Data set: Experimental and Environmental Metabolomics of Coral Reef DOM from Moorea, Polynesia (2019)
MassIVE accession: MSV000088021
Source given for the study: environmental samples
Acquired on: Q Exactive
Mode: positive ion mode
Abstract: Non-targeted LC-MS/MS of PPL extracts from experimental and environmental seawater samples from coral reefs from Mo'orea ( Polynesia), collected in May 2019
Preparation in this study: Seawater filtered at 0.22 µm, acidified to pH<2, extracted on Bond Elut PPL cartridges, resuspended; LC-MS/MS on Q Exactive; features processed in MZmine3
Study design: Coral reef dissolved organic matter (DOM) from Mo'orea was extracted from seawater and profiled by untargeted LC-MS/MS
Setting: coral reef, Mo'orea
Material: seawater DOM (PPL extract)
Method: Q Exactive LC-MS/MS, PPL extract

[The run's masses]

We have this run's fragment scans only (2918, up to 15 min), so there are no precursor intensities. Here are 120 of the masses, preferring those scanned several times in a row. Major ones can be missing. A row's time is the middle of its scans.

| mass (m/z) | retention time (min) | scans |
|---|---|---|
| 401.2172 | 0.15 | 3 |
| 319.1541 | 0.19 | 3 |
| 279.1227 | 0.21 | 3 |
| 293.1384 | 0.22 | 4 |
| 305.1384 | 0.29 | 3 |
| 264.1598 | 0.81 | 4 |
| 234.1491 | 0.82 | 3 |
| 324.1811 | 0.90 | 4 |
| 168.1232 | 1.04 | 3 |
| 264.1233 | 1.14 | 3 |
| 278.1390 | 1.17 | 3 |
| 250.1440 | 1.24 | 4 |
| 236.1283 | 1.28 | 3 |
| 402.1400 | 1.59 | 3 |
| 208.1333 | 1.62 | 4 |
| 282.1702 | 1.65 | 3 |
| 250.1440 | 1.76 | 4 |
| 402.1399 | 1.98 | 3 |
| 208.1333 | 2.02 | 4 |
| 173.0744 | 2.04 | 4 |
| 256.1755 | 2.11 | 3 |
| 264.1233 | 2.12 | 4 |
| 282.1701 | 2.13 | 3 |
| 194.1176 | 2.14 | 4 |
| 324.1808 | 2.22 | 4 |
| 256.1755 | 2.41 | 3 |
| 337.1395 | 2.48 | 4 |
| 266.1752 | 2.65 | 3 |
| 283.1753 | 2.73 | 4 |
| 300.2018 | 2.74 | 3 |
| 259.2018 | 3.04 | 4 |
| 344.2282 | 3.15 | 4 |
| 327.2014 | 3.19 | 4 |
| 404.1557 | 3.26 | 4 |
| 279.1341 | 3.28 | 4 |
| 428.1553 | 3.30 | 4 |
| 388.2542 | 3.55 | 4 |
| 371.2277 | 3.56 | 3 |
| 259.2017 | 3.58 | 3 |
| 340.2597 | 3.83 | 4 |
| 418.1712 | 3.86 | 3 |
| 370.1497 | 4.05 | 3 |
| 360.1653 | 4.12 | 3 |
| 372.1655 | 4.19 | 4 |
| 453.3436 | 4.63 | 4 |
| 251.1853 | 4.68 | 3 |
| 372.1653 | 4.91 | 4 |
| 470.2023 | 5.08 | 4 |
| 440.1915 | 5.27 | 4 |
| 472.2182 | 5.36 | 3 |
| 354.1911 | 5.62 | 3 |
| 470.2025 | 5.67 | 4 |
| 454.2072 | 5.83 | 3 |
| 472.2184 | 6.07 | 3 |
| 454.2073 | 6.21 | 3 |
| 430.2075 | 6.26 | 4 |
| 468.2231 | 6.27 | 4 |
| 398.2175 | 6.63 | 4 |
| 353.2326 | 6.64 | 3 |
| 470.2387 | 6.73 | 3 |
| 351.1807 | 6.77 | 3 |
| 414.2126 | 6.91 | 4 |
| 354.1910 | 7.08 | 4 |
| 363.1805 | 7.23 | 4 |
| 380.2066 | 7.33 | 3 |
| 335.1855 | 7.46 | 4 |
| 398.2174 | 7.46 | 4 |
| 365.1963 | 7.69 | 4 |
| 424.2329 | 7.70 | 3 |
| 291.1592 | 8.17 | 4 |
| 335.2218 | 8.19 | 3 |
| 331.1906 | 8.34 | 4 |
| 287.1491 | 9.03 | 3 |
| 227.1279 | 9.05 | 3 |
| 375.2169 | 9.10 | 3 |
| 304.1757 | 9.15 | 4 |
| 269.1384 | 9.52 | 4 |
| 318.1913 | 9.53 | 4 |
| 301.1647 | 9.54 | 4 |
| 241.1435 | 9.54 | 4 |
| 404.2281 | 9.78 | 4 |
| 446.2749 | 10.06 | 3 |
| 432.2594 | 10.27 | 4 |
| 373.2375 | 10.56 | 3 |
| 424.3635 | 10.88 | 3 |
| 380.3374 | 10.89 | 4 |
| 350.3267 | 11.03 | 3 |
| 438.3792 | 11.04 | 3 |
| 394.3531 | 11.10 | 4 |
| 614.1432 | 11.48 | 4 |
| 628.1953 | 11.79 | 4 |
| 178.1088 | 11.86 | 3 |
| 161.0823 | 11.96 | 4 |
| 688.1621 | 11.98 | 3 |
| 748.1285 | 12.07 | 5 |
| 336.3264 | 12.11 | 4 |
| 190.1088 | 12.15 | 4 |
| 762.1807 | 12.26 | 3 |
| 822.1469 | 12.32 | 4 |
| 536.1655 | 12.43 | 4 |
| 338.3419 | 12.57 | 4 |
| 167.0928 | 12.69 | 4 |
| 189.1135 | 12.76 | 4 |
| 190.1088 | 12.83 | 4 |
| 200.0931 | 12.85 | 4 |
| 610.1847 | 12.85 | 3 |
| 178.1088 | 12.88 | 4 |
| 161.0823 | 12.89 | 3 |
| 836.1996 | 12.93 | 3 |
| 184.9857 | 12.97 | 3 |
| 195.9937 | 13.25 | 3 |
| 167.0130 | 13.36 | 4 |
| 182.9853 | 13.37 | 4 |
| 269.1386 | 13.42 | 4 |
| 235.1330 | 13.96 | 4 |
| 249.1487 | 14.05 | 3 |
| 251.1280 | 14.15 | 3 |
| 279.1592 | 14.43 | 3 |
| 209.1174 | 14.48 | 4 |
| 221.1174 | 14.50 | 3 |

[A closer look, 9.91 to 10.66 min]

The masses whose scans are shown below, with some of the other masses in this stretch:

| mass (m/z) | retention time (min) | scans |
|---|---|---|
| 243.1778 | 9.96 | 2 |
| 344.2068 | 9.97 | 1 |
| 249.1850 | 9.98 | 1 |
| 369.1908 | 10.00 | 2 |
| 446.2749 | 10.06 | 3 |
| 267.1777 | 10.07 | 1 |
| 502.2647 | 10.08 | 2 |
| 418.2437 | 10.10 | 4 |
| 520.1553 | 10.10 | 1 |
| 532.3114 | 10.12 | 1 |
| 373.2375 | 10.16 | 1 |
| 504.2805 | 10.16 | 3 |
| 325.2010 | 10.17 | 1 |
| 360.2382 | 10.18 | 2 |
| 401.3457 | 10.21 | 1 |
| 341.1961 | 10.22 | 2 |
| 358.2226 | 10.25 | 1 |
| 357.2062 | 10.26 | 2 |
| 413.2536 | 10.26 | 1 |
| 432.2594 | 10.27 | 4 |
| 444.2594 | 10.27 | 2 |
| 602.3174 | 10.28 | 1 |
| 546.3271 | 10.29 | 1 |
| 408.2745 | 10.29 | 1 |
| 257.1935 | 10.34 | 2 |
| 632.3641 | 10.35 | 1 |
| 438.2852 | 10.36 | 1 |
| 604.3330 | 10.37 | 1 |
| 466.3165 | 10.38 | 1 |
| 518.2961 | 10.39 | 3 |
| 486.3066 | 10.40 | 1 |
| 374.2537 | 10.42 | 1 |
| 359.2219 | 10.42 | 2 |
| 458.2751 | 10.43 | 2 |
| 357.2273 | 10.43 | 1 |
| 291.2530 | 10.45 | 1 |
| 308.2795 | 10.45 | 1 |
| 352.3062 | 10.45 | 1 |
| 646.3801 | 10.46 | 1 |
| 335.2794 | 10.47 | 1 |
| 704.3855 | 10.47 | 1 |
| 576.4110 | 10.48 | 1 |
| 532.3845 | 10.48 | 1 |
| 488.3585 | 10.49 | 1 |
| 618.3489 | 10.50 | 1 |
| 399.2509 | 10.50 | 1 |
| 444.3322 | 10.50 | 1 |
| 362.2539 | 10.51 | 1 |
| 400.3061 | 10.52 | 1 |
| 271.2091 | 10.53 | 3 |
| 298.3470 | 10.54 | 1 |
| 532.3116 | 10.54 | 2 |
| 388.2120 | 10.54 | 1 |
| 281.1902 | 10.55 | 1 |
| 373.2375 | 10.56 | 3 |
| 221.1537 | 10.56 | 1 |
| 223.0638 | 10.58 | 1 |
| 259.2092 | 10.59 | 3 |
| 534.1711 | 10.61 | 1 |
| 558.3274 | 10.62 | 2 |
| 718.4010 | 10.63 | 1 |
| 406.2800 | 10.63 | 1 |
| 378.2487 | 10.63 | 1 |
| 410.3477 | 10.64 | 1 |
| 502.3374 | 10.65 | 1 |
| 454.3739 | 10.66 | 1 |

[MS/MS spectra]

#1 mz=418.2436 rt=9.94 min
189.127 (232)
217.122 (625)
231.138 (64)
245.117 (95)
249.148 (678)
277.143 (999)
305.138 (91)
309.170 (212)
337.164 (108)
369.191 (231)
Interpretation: Ion C20H36NO8+, likely [M+NH4]+ of C20H32O8; structure open. Some main peaks are unassigned, so the spectrum may be mixed.

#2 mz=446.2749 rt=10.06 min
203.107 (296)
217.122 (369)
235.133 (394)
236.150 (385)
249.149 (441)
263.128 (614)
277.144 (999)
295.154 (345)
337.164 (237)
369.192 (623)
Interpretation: The ion is C22H40NO8+. This scan alone may not settle the call.
Assigned peaks:
- 203.107 = C13H15O2+
- 217.122 = C14H17O2+
- 235.133 = C14H19O3+
- 236.150 = C10H22NO5+
- 369.192 = C19H29O7+

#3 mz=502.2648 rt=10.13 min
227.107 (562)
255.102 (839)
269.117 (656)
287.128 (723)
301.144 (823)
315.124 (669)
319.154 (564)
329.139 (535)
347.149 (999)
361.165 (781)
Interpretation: The ion is C24H40NO10+. This scan alone may not settle the call. Some main peaks are unassigned, so the spectrum may be mixed.

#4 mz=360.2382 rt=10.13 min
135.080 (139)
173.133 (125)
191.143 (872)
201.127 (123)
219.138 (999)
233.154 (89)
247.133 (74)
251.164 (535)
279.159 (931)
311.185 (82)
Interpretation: Ion C18H34NO6+, likely [M+NH4]+ of C18H30O6; structure open.
Assigned peaks:
- 135.080 = C9H11O+
- 173.133 = C13H17+
- 191.143 = C13H19O+
- 233.154 = C15H21O2+
- 247.133 = C15H19O3+
- 251.164 = C15H23O3+
- 279.159 = C16H23O4+
- 311.185 = C17H27O5+

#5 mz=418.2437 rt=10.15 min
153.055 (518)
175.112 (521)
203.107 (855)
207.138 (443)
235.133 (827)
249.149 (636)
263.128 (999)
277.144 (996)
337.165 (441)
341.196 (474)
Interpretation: Ion C20H36NO8+, likely [M+NH4]+ of C20H32O8; structure open.
Assigned peaks:
- 153.055 = C8H9O3+
- 175.112 = C12H15O+
- 203.107 = C13H15O2+
- 207.138 = C13H19O2+
- 337.165 = C18H25O6+
- 341.196 = C18H29O6+ (C2H7NO2 lost)

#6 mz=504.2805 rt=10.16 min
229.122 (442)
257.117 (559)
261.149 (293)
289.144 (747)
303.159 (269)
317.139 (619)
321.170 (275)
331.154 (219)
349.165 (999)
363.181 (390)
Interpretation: Ion formula probably C24H42NO10+. This scan alone may not settle the call. Some main peaks are unassigned, so the spectrum may be mixed.

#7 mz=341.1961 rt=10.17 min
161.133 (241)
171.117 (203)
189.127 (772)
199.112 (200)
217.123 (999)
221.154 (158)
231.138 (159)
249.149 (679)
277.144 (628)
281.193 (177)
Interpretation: Ion C18H29O6+, likely [M+H]+ of C18H28O6; structure open.
Assigned peaks:
- 161.133 = C12H17+
- 171.117 = C13H15+
- 189.127 = C13H17O+
- 221.154 = C14H21O2+
- 231.138 = C15H19O2+
- 249.149 = C15H21O3+ (C3H8O3 lost)
- 277.144 = C16H21O4+

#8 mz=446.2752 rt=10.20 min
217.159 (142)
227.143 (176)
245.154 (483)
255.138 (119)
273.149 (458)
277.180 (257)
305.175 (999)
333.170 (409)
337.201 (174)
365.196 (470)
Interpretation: Ion C22H40NO8+, likely [M+NH4]+ of C22H36O8; structure open.

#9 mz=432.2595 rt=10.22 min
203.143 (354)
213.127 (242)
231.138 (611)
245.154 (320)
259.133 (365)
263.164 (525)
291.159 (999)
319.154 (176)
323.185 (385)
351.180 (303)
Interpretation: Ion C21H38NO8+, likely [M+NH4]+ of C21H34O8; structure open. This scan alone may not settle the call.
Assigned peaks:
- 203.143 = C14H19O+
- 213.127 = C15H17O+
- 231.138 = C15H19O2+
- 319.154 = C18H23O5+
- 323.185 = C18H27O5+
- 351.180 = C19H27O6+

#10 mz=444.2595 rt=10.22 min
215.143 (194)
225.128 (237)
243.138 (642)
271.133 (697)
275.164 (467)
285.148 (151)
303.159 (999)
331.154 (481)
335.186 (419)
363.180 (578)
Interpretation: Ion C22H38NO8+, likely [M+NH4]+ of C22H34O8; structure open.

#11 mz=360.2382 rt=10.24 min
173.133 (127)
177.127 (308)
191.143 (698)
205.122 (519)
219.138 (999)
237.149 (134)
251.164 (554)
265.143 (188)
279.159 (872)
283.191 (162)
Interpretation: Ion C18H34NO6+, likely [M+NH4]+ of C18H30O6; structure open.
Assigned peaks:
- 173.133 = C13H17+
- 177.127 = C12H17O+
- 191.143 = C13H19O+
- 251.164 = C15H23O3+
- 265.143 = C15H21O4+
- 279.159 = C16H23O4+
- 283.191 = C16H27O4+ (C2H7NO2 lost)

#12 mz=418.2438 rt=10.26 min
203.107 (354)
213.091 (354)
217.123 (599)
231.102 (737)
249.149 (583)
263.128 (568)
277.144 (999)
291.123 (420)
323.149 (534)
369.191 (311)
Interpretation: Ion C20H36NO8+, likely [M+NH4]+ of C20H32O8; structure open.
Assigned peaks:
- 203.107 = C13H15O2+
- 213.091 = C14H13O2+
- 217.123 = C14H17O2+
- 323.149 = C17H23O6+
- 369.191 = C19H29O7+

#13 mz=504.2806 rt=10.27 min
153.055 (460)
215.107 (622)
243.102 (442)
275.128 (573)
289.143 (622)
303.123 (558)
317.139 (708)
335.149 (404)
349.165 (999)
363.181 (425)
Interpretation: Ion formula probably C24H42NO10+. This scan alone may not settle the call.

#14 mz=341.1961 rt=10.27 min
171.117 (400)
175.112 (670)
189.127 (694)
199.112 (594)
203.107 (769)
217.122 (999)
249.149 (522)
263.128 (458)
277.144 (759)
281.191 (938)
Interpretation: Ion formula probably C18H29O6+. This ion alone may not settle the call.
Assigned peaks:
- 171.117 = C13H15+
- 175.112 = C12H15O+
- 189.127 = C13H17O+
- 249.149 = C15H21O3+ (C3H8O3 lost)
- 263.128 = C15H19O4+
- 277.144 = C16H21O4+

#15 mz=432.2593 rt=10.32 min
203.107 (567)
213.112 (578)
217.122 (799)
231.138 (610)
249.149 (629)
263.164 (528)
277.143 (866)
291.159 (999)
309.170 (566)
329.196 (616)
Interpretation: Ion formula probably C21H38NO8+.
Assigned peaks:
- 203.107 = C13H15O2+
- 213.112 = C11H17O4+
- 217.122 = C14H17O2+
- 231.138 = C15H19O2+
- 329.196 = C17H29O6+

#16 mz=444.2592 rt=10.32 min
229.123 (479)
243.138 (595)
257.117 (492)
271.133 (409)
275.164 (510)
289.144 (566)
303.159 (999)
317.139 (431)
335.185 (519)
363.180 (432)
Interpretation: Ion C22H38NO8+, likely [M+NH4]+ of C22H34O8; structure open.
Assigned peaks:
- 229.123 = C15H17O2+
- 243.138 = C16H19O2+
- 335.185 = C19H27O5+
- 363.180 = C20H27O6+

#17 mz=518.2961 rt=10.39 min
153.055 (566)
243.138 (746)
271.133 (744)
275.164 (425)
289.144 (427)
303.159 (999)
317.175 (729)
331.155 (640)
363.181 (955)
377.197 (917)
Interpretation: Ion formula probably C25H44NO10+. Some main peaks are unassigned, so the spectrum may be mixed.

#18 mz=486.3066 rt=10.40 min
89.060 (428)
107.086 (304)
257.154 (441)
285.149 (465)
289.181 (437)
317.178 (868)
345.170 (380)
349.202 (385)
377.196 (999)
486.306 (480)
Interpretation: Ion C25H44NO8+, likely [M+NH4]+ of C25H40O8; structure open. This scan alone may not settle the call.
Assigned peaks:
- 89.060 = C4H9O2+
- 107.086 = C8H11+
- 257.154 = C17H21O2+
- 486.306 = C25H44NO8+ precursor

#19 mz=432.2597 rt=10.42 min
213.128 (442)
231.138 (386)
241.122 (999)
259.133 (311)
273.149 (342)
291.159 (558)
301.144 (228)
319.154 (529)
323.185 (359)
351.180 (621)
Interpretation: Not annotated.

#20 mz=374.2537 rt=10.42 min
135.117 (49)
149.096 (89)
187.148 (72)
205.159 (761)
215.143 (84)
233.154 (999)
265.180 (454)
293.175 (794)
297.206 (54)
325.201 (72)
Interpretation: Ion C19H36NO6+, likely [M+NH4]+ of C19H32O6; structure open.
Assigned peaks:
- 135.117 = C10H15+
- 149.096 = C10H13O+
- 187.148 = C14H19+
- 205.159 = C14H21O+
- 265.180 = C16H25O3+
- 293.175 = C17H25O4+
- 297.206 = C17H29O4+ (C2H7NO2 lost)
- 325.201 = C18H29O5+

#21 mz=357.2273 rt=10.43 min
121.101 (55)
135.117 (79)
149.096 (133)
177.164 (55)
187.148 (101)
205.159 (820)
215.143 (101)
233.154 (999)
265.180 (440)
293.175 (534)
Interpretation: Appears at about the same time as scan 20, and together they fit one molecule, C19H32O6, as [M+NH4]+ there and [M+H]+ here. The ion is then C19H33O6+.
Assigned peaks:
- 121.101 = C9H13+
- 135.117 = C10H15+
- 149.096 = C10H13O+
- 177.164 = C13H21+
- 187.148 = C14H19+
- 205.159 = C14H21O+
- 265.180 = C16H25O3+ (C3H8O3 lost)
- 293.175 = C17H25O4+

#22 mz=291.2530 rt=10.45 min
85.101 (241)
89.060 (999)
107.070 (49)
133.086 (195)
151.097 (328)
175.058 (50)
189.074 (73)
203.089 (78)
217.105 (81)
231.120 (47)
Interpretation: [M+H]+ of C16H34O4; a weak lead is 2-[2-(2-decoxyethoxy)ethoxy]ethanol, CCCCCCCCCCOCCOCCOCCO or something close to it.
Assigned peaks:
- 85.101 = C6H13+
- 107.070 = C4H11O3+
- 151.097 = C6H15O4+

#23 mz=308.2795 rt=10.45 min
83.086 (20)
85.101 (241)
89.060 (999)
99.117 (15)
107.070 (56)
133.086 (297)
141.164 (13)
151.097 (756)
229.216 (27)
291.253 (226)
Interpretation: Appears at about the same time as scan 22, and the two masses fit one molecule, C16H34O4, as [M+H]+ there and [M+NH4]+ here. [M+NH4]+ of C16H34O4; a weak lead is 2-[2-(2-decoxyethoxy)ethoxy]ethanol, CCCCCCCCCCOCCOCCOCCO or something close to it. Likely class: Organooxygen compounds.
Assigned peaks:
- 85.101 = C6H13+
- 107.070 = C4H11O3+
- 151.097 = C6H15O4+
- 291.253 = C16H35O4+ (NH3 lost)

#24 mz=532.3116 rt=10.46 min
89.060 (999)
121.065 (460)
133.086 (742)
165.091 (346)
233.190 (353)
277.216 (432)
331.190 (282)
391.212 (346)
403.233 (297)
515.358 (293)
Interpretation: Ion C26H46NO10+, likely [M+NH4]+ of C26H42O10; structure open.
Assigned peaks:
- 89.060 = C4H9O2+
- 121.065 = C8H9O+
- 133.086 = C6H13O3+
- 165.091 = C10H13O2+
- 233.190 = C16H25O+
- 277.216 = C18H29O2+
- 403.233 = C20H35O8+

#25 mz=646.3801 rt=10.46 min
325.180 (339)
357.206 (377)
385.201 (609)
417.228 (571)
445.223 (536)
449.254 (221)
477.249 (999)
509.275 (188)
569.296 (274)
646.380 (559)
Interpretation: Ion formula probably C32H56NO12+. This scan alone may not settle the call. Some main peaks are unassigned, so the spectrum may be mixed.

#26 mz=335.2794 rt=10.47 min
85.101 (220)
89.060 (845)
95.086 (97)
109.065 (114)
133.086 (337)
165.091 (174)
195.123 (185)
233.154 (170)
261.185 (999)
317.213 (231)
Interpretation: Ion C18H39O5+, likely [M+H]+ of C18H38O5; structure open. Likely class: Organooxygen compounds.
Possible structures for C18H38O5 [M+H]+ (probability):
- 20% 2-[2-[2-(2-decoxyethoxy)ethoxy]ethoxy]ethanol, CCCCCCCCCCOCCOCCOCCOCCO
- 80% none of these
Assigned peaks:
- 85.101 = C6H13+
- 95.086 = C7H11+
- 109.065 = C7H9O+
- 195.123 = C8H19O5+

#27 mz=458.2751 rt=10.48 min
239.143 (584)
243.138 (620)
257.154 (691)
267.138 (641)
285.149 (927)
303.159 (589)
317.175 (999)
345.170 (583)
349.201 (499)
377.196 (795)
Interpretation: Ion C23H40NO8+, likely [M+NH4]+ of C23H36O8; structure open.
Assigned peaks:
- 239.143 = C17H19O+
- 243.138 = C16H19O2+
- 345.170 = C20H25O5+
- 349.201 = C20H29O5+
- 377.196 = C21H29O6+

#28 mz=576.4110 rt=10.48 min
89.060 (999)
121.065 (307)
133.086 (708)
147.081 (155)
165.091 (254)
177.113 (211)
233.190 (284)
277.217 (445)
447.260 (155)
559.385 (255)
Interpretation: Tentatively Anapoe-X-114, CC(C)(C)CC(C)(C)c1ccc(OCCOCCOCCOCCOCCOCCOCCOCCO)cc1 (C30H54O9, [M+NH4]+).
Possible structures for C30H54O9 [M+NH4]+ (probability):
- 52% Anapoe-X-114, CC(C)(C)CC(C)(C)c1ccc(OCCOCCOCCOCCOCCOCCOCCOCCO)cc1
- 11% CCCCCCCCc1ccc(OCCOCCOCCOCCOCCOCCOCCOCCO)cc1
- 37% none of these
Assigned peaks:
- 89.060 = C4H9O2+
- 121.065 = C8H9O+
- 133.086 = C6H13O3+
- 147.081 = C10H11O+
- 165.091 = C10H13O2+
- 177.113 = C8H17O4+
- 233.190 = C16H25O+
- 277.217 = C18H29O2+
- 447.260 = C22H39O9+
- 559.385 = C30H55O9+ (NH3 lost)

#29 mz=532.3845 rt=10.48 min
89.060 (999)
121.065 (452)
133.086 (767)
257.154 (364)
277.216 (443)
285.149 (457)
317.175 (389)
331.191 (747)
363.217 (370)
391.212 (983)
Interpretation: [M+NH4]+ of C28H50O8; a weak lead is CC(C)(C)CC(C)(C)c1ccc(OCCOCCOCCOCCOCCOCCOCCO)cc1 or something close to it. Likely class: Benzene and substituted derivatives.
Possible structures for C28H50O8 [M+NH4]+ (probability):
- 29% CC(C)(C)CC(C)(C)c1ccc(OCCOCCOCCOCCOCCOCCOCCO)cc1
- 71% none of these
Assigned peaks:
- 121.065 = C8H9O+
- 257.154 = C17H21O2+
- 277.216 = C18H29O2+
- 285.149 = C18H21O3+

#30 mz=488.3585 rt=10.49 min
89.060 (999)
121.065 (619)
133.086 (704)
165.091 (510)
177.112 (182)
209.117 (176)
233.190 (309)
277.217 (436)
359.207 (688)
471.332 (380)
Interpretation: [M+NH4]+ of C26H46O7, probably CC(C)(C)CC(C)(C)c1ccc(OCCOCCOCCOCCOCCOCCO)cc1.
Possible structures for C26H46O7 [M+NH4]+ (probability):
- 78% CC(C)(C)CC(C)(C)c1ccc(OCCOCCOCCOCCOCCOCCO)cc1
- 22% none of these
Assigned peaks:
- 121.065 = C8H9O+
- 165.091 = C10H13O2+
- 209.117 = C12H17O3+
- 233.190 = C16H25O+ (piece *CCOc1ccc(C(C)(C)CC(C)(C)C)cc1)
- 359.207 = C18H31O7+ (piece *c1ccc(OCCOCCOCCOCCOCCOCCO)cc1)
- 471.332 = C26H47O7+ (NH3 lost)

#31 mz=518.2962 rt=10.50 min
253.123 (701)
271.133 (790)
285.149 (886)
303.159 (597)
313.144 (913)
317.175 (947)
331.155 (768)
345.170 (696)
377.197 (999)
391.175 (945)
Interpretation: Ion formula probably C25H44NO10+. This scan alone may not settle the call. Some main peaks are unassigned, so the spectrum may be mixed.

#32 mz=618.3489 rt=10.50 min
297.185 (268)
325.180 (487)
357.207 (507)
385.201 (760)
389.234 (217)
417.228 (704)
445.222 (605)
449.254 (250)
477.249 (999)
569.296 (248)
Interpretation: The ion is C30H52NO12+. This scan alone may not settle the call. Some main peaks are unassigned, so the spectrum may be mixed.

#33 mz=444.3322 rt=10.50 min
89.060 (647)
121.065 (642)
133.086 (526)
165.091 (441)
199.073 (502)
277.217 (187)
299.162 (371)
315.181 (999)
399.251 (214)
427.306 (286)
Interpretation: [M+NH4]+ of C24H42O6; a weak lead is CC(C)(C)CC(C)(C)c1ccc(OCCOCCOCCOCCOCCO)cc1 or something close to it. Likely class: Benzene and substituted derivatives.
Possible structures for C24H42O6 [M+NH4]+ (probability):
- 35% CC(C)(C)CC(C)(C)c1ccc(OCCOCCOCCOCCOCCO)cc1
- 65% none of these
Assigned peaks:
- 121.065 = C8H9O+
- 165.091 = C10H13O2+
- 315.181 = C16H27O6+
- 427.306 = C24H43O6+ (NH3 lost)

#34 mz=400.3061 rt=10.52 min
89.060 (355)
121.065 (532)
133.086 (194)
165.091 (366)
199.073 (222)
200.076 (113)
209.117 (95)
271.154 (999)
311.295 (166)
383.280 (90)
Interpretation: [M+NH4]+ of C22H38O5; a weak lead is Triton X-45(n=4), CC(C)(C)CC(C)(C)c1ccc(OCCOCCOCCOCCO)cc1 or something close to it.
Possible structures for C22H38O5 [M+NH4]+ (probability):
- 35% Triton X-45(n=4), CC(C)(C)CC(C)(C)c1ccc(OCCOCCOCCOCCO)cc1
- 65% none of these
Assigned peaks:
- 121.065 = C8H9O+
- 165.091 = C10H13O2+
- 209.117 = C12H17O3+
- 271.154 = C14H23O5+
- 311.295 = C20H39O2+ (C2H3NO3 lost)
- 383.280 = C22H39O5+ (NH3 lost)

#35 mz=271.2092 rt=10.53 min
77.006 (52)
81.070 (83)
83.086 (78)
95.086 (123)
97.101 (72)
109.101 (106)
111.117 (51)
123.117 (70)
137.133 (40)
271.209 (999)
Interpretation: Ion C16H31OS+, likely [M+H]+ of C16H30OS; structure open.
Assigned peaks:
- 77.006 = C2H5OS+
- 81.070 = C6H9+
- 83.086 = C6H11+
- 95.086 = C7H11+
- 97.101 = C7H13+
- 109.101 = C8H13+
- 111.117 = C8H15+
- 123.117 = C9H15+
- 137.133 = C10H17+
- 271.209 = C16H31OS+ precursor

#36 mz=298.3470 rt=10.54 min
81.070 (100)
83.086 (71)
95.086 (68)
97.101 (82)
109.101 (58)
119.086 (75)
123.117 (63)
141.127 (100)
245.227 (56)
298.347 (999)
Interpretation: Ion formula probably C20H44N+.

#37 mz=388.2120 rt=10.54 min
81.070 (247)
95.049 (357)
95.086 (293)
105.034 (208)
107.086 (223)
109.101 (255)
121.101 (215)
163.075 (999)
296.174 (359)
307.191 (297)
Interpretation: Ion formula probably C22H30NO5+.
Assigned peaks:
- 81.070 = C6H9+
- 95.049 = C6H7O+
- 95.086 = C7H11+
- 105.034 = C7H5O+
- 107.086 = C8H11+
- 109.101 = C8H13+
- 121.101 = C9H13+
- 163.075 = C10H11O2+
- 307.191 = C18H27O4+ (C4H3NO lost)

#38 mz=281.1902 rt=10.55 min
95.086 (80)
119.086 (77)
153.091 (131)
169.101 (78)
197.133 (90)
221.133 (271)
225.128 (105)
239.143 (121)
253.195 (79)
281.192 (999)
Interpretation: Neutral losses: CO to 253.195, C3H6 to 239.143, C4H8 to 225.128. By mass alone: 169.101 C13H13+, 119.086 C9H11+, 95.086 C7H11+.

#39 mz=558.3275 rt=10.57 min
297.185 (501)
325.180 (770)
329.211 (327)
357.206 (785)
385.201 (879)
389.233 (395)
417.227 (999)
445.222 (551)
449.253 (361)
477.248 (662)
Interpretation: Ion formula probably C28H48NO10+. This ion alone may not settle the call. Some main peaks are unassigned, so the spectrum may be mixed.

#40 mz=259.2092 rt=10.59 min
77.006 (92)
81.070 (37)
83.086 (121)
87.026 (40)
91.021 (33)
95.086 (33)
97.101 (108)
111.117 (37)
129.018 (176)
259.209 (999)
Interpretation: Ion C15H31OS+, likely [M+H]+ of C15H30OS; structure open. This scan alone may not settle the call.
Assigned peaks:
- 77.006 = C2H5OS+
- 81.070 = C6H9+
- 83.086 = C6H11+
- 87.026 = C4H7S+
- 91.021 = C3H7OS+
- 95.086 = C7H11+
- 97.101 = C7H13+
- 111.117 = C8H15+
- 259.209 = C15H31OS+ precursor

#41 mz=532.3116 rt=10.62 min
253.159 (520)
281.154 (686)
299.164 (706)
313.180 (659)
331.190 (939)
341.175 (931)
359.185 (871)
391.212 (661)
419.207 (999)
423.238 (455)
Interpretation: Ion formula probably C26H46NO10+. This scan alone may not settle the call. Some main peaks are unassigned, so the spectrum may be mixed.

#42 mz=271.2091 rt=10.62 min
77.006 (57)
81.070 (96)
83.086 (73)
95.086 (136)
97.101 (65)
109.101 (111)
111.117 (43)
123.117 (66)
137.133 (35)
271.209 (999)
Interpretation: Ion C16H31OS+, likely [M+H]+ of C16H30OS; structure open.
Assigned peaks:
- 77.006 = C2H5OS+
- 81.070 = C6H9+
- 83.086 = C6H11+
- 95.086 = C7H11+
- 97.101 = C7H13+
- 109.101 = C8H13+
- 111.117 = C8H15+
- 123.117 = C9H15+
- 137.133 = C10H17+
- 271.209 = C16H31OS+ precursor

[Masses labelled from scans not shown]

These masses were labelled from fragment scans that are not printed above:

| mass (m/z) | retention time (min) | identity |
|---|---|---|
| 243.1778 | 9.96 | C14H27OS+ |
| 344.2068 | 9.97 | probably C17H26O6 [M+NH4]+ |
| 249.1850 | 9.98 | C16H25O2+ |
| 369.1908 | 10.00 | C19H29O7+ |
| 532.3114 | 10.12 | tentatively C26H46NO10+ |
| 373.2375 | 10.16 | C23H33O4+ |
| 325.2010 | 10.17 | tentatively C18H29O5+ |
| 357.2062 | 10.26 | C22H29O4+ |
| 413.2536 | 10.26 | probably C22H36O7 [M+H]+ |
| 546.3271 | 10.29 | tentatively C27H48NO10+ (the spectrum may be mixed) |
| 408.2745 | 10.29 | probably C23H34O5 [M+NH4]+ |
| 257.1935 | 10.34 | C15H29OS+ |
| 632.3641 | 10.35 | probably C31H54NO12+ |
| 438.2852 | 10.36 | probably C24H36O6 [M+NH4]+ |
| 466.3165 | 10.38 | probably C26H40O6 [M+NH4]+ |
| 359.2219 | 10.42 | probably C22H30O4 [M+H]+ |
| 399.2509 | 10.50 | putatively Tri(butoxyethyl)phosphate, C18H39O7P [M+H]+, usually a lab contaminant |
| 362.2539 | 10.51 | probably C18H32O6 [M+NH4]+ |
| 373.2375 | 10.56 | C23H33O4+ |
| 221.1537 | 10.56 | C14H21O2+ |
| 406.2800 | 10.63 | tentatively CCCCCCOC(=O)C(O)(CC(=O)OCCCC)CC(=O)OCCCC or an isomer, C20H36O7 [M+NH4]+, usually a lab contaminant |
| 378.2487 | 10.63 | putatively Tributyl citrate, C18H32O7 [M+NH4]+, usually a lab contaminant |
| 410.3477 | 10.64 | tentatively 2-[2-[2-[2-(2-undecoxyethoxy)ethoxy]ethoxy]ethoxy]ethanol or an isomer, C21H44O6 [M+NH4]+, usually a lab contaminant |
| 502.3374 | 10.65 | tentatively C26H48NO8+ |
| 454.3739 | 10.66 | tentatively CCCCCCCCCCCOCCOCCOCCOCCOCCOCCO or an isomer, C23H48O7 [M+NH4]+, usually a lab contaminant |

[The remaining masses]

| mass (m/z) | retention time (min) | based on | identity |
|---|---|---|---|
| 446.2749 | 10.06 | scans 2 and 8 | probably C22H36O8 [M+NH4]+ |
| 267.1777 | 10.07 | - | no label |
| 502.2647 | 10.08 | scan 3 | probably C24H40NO10+ (the spectrum may be mixed) |
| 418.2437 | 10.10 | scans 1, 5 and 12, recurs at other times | probably C20H32O8 [M+NH4]+ (the spectrum may be mixed) (perhaps background, or a peak's tail) |
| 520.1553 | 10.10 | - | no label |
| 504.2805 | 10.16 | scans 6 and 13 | tentatively C24H42NO10+ (the spectrum may be mixed) |
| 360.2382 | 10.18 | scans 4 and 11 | probably C18H30O6 [M+NH4]+ |
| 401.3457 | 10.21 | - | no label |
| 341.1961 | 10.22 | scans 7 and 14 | probably C18H28O6 [M+H]+ |
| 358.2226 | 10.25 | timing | probably [M+NH4]+ of the molecule that gives 341.1961 (C18H28O6) |
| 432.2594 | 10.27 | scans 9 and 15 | probably C21H34O8 [M+NH4]+ |
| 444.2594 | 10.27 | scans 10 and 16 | probably C22H34O8 [M+NH4]+ |
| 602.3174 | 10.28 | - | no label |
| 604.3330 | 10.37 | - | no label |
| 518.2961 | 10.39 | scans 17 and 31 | tentatively C25H44NO10+ (the spectrum may be mixed) |
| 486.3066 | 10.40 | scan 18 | probably C25H40O8 [M+NH4]+ |
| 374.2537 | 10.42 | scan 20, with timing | probably [M+NH4]+ of the molecule that gives 357.2273 (C19H32O6) |
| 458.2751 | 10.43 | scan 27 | probably C23H36O8 [M+NH4]+ |
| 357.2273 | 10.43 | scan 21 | probably C19H32O6 [M+H]+ |
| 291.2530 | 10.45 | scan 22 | tentatively 2-[2-(2-decoxyethoxy)ethoxy]ethanol or an isomer, C16H34O4 [M+H]+, usually a lab contaminant |
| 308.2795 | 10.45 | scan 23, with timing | probably [M+NH4]+ of the molecule that gives 291.2530 (tentatively 2-[2-(2-decoxyethoxy)ethoxy]ethanol or an isomer), usually a lab contaminant |
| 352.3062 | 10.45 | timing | probably [M+NH4]+ of the molecule that gives 335.2794 (C18H38O5) |
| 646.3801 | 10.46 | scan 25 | tentatively C32H56NO12+ (the spectrum may be mixed) |
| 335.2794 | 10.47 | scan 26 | probably C18H38O5 [M+H]+ |
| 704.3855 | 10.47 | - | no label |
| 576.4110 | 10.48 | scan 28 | tentatively Anapoe-X-114, C30H54O9 [M+NH4]+, usually a lab contaminant |
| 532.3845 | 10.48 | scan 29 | tentatively CC(C)(C)CC(C)(C)c1ccc(OCCOCCOCCOCCOCCOCCOCCO)cc1 or an isomer, C28H50O8 [M+NH4]+, usually a lab contaminant |
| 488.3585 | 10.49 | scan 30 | likely CC(C)(C)CC(C)(C)c1ccc(OCCOCCOCCOCCOCCOCCO)cc1, C26H46O7 [M+NH4]+, usually a lab contaminant |
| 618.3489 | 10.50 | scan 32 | probably C30H52NO12+ (the spectrum may be mixed) |
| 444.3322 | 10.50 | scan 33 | tentatively CC(C)(C)CC(C)(C)c1ccc(OCCOCCOCCOCCOCCO)cc1 or an isomer, C24H42O6 [M+NH4]+, usually a lab contaminant |
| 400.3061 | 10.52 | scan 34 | tentatively Triton X-45(n=4) or an isomer, C22H38O5 [M+NH4]+, usually a lab contaminant |
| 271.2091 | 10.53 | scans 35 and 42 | probably C16H30OS [M+H]+ |
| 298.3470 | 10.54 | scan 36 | tentatively C20H44N+ |
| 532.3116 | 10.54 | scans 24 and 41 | probably C26H42O10 [M+NH4]+ |
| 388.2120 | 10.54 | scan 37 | tentatively C22H30NO5+ |
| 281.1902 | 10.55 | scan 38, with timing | probably [M+Na]+ of the molecule that gives 259.2092 (C15H30OS) |
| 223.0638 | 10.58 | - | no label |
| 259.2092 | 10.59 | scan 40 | probably C15H30OS [M+H]+ |
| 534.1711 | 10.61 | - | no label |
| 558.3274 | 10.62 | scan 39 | tentatively C28H48NO10+ (the spectrum may be mixed) |
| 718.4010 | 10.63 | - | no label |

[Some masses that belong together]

- At 10.22 min, 2 masses probably come from one molecule, C18H28O6: 341.1961 [M+H]+ and 358.2226 [M+NH4]+.
- At 10.43 min, 2 masses probably come from one molecule, C19H32O6: 357.2273 [M+H]+ and 374.2537 [M+NH4]+.
- At 10.45 min, 2 masses probably come from one molecule, tentatively 2-[2-(2-decoxyethoxy)ethoxy]ethanol or an isomer (C16H34O4), usually a lab contaminant: 291.2530 [M+H]+ and 308.2795 [M+NH4]+.
- At 10.47 min, 2 masses probably come from one molecule, C18H38O5: 335.2794 [M+H]+ and 352.3062 [M+NH4]+.
- At 10.59 min, 2 masses probably come from one molecule, C15H30OS: 259.2092 [M+H]+ and 281.1902 [M+Na]+.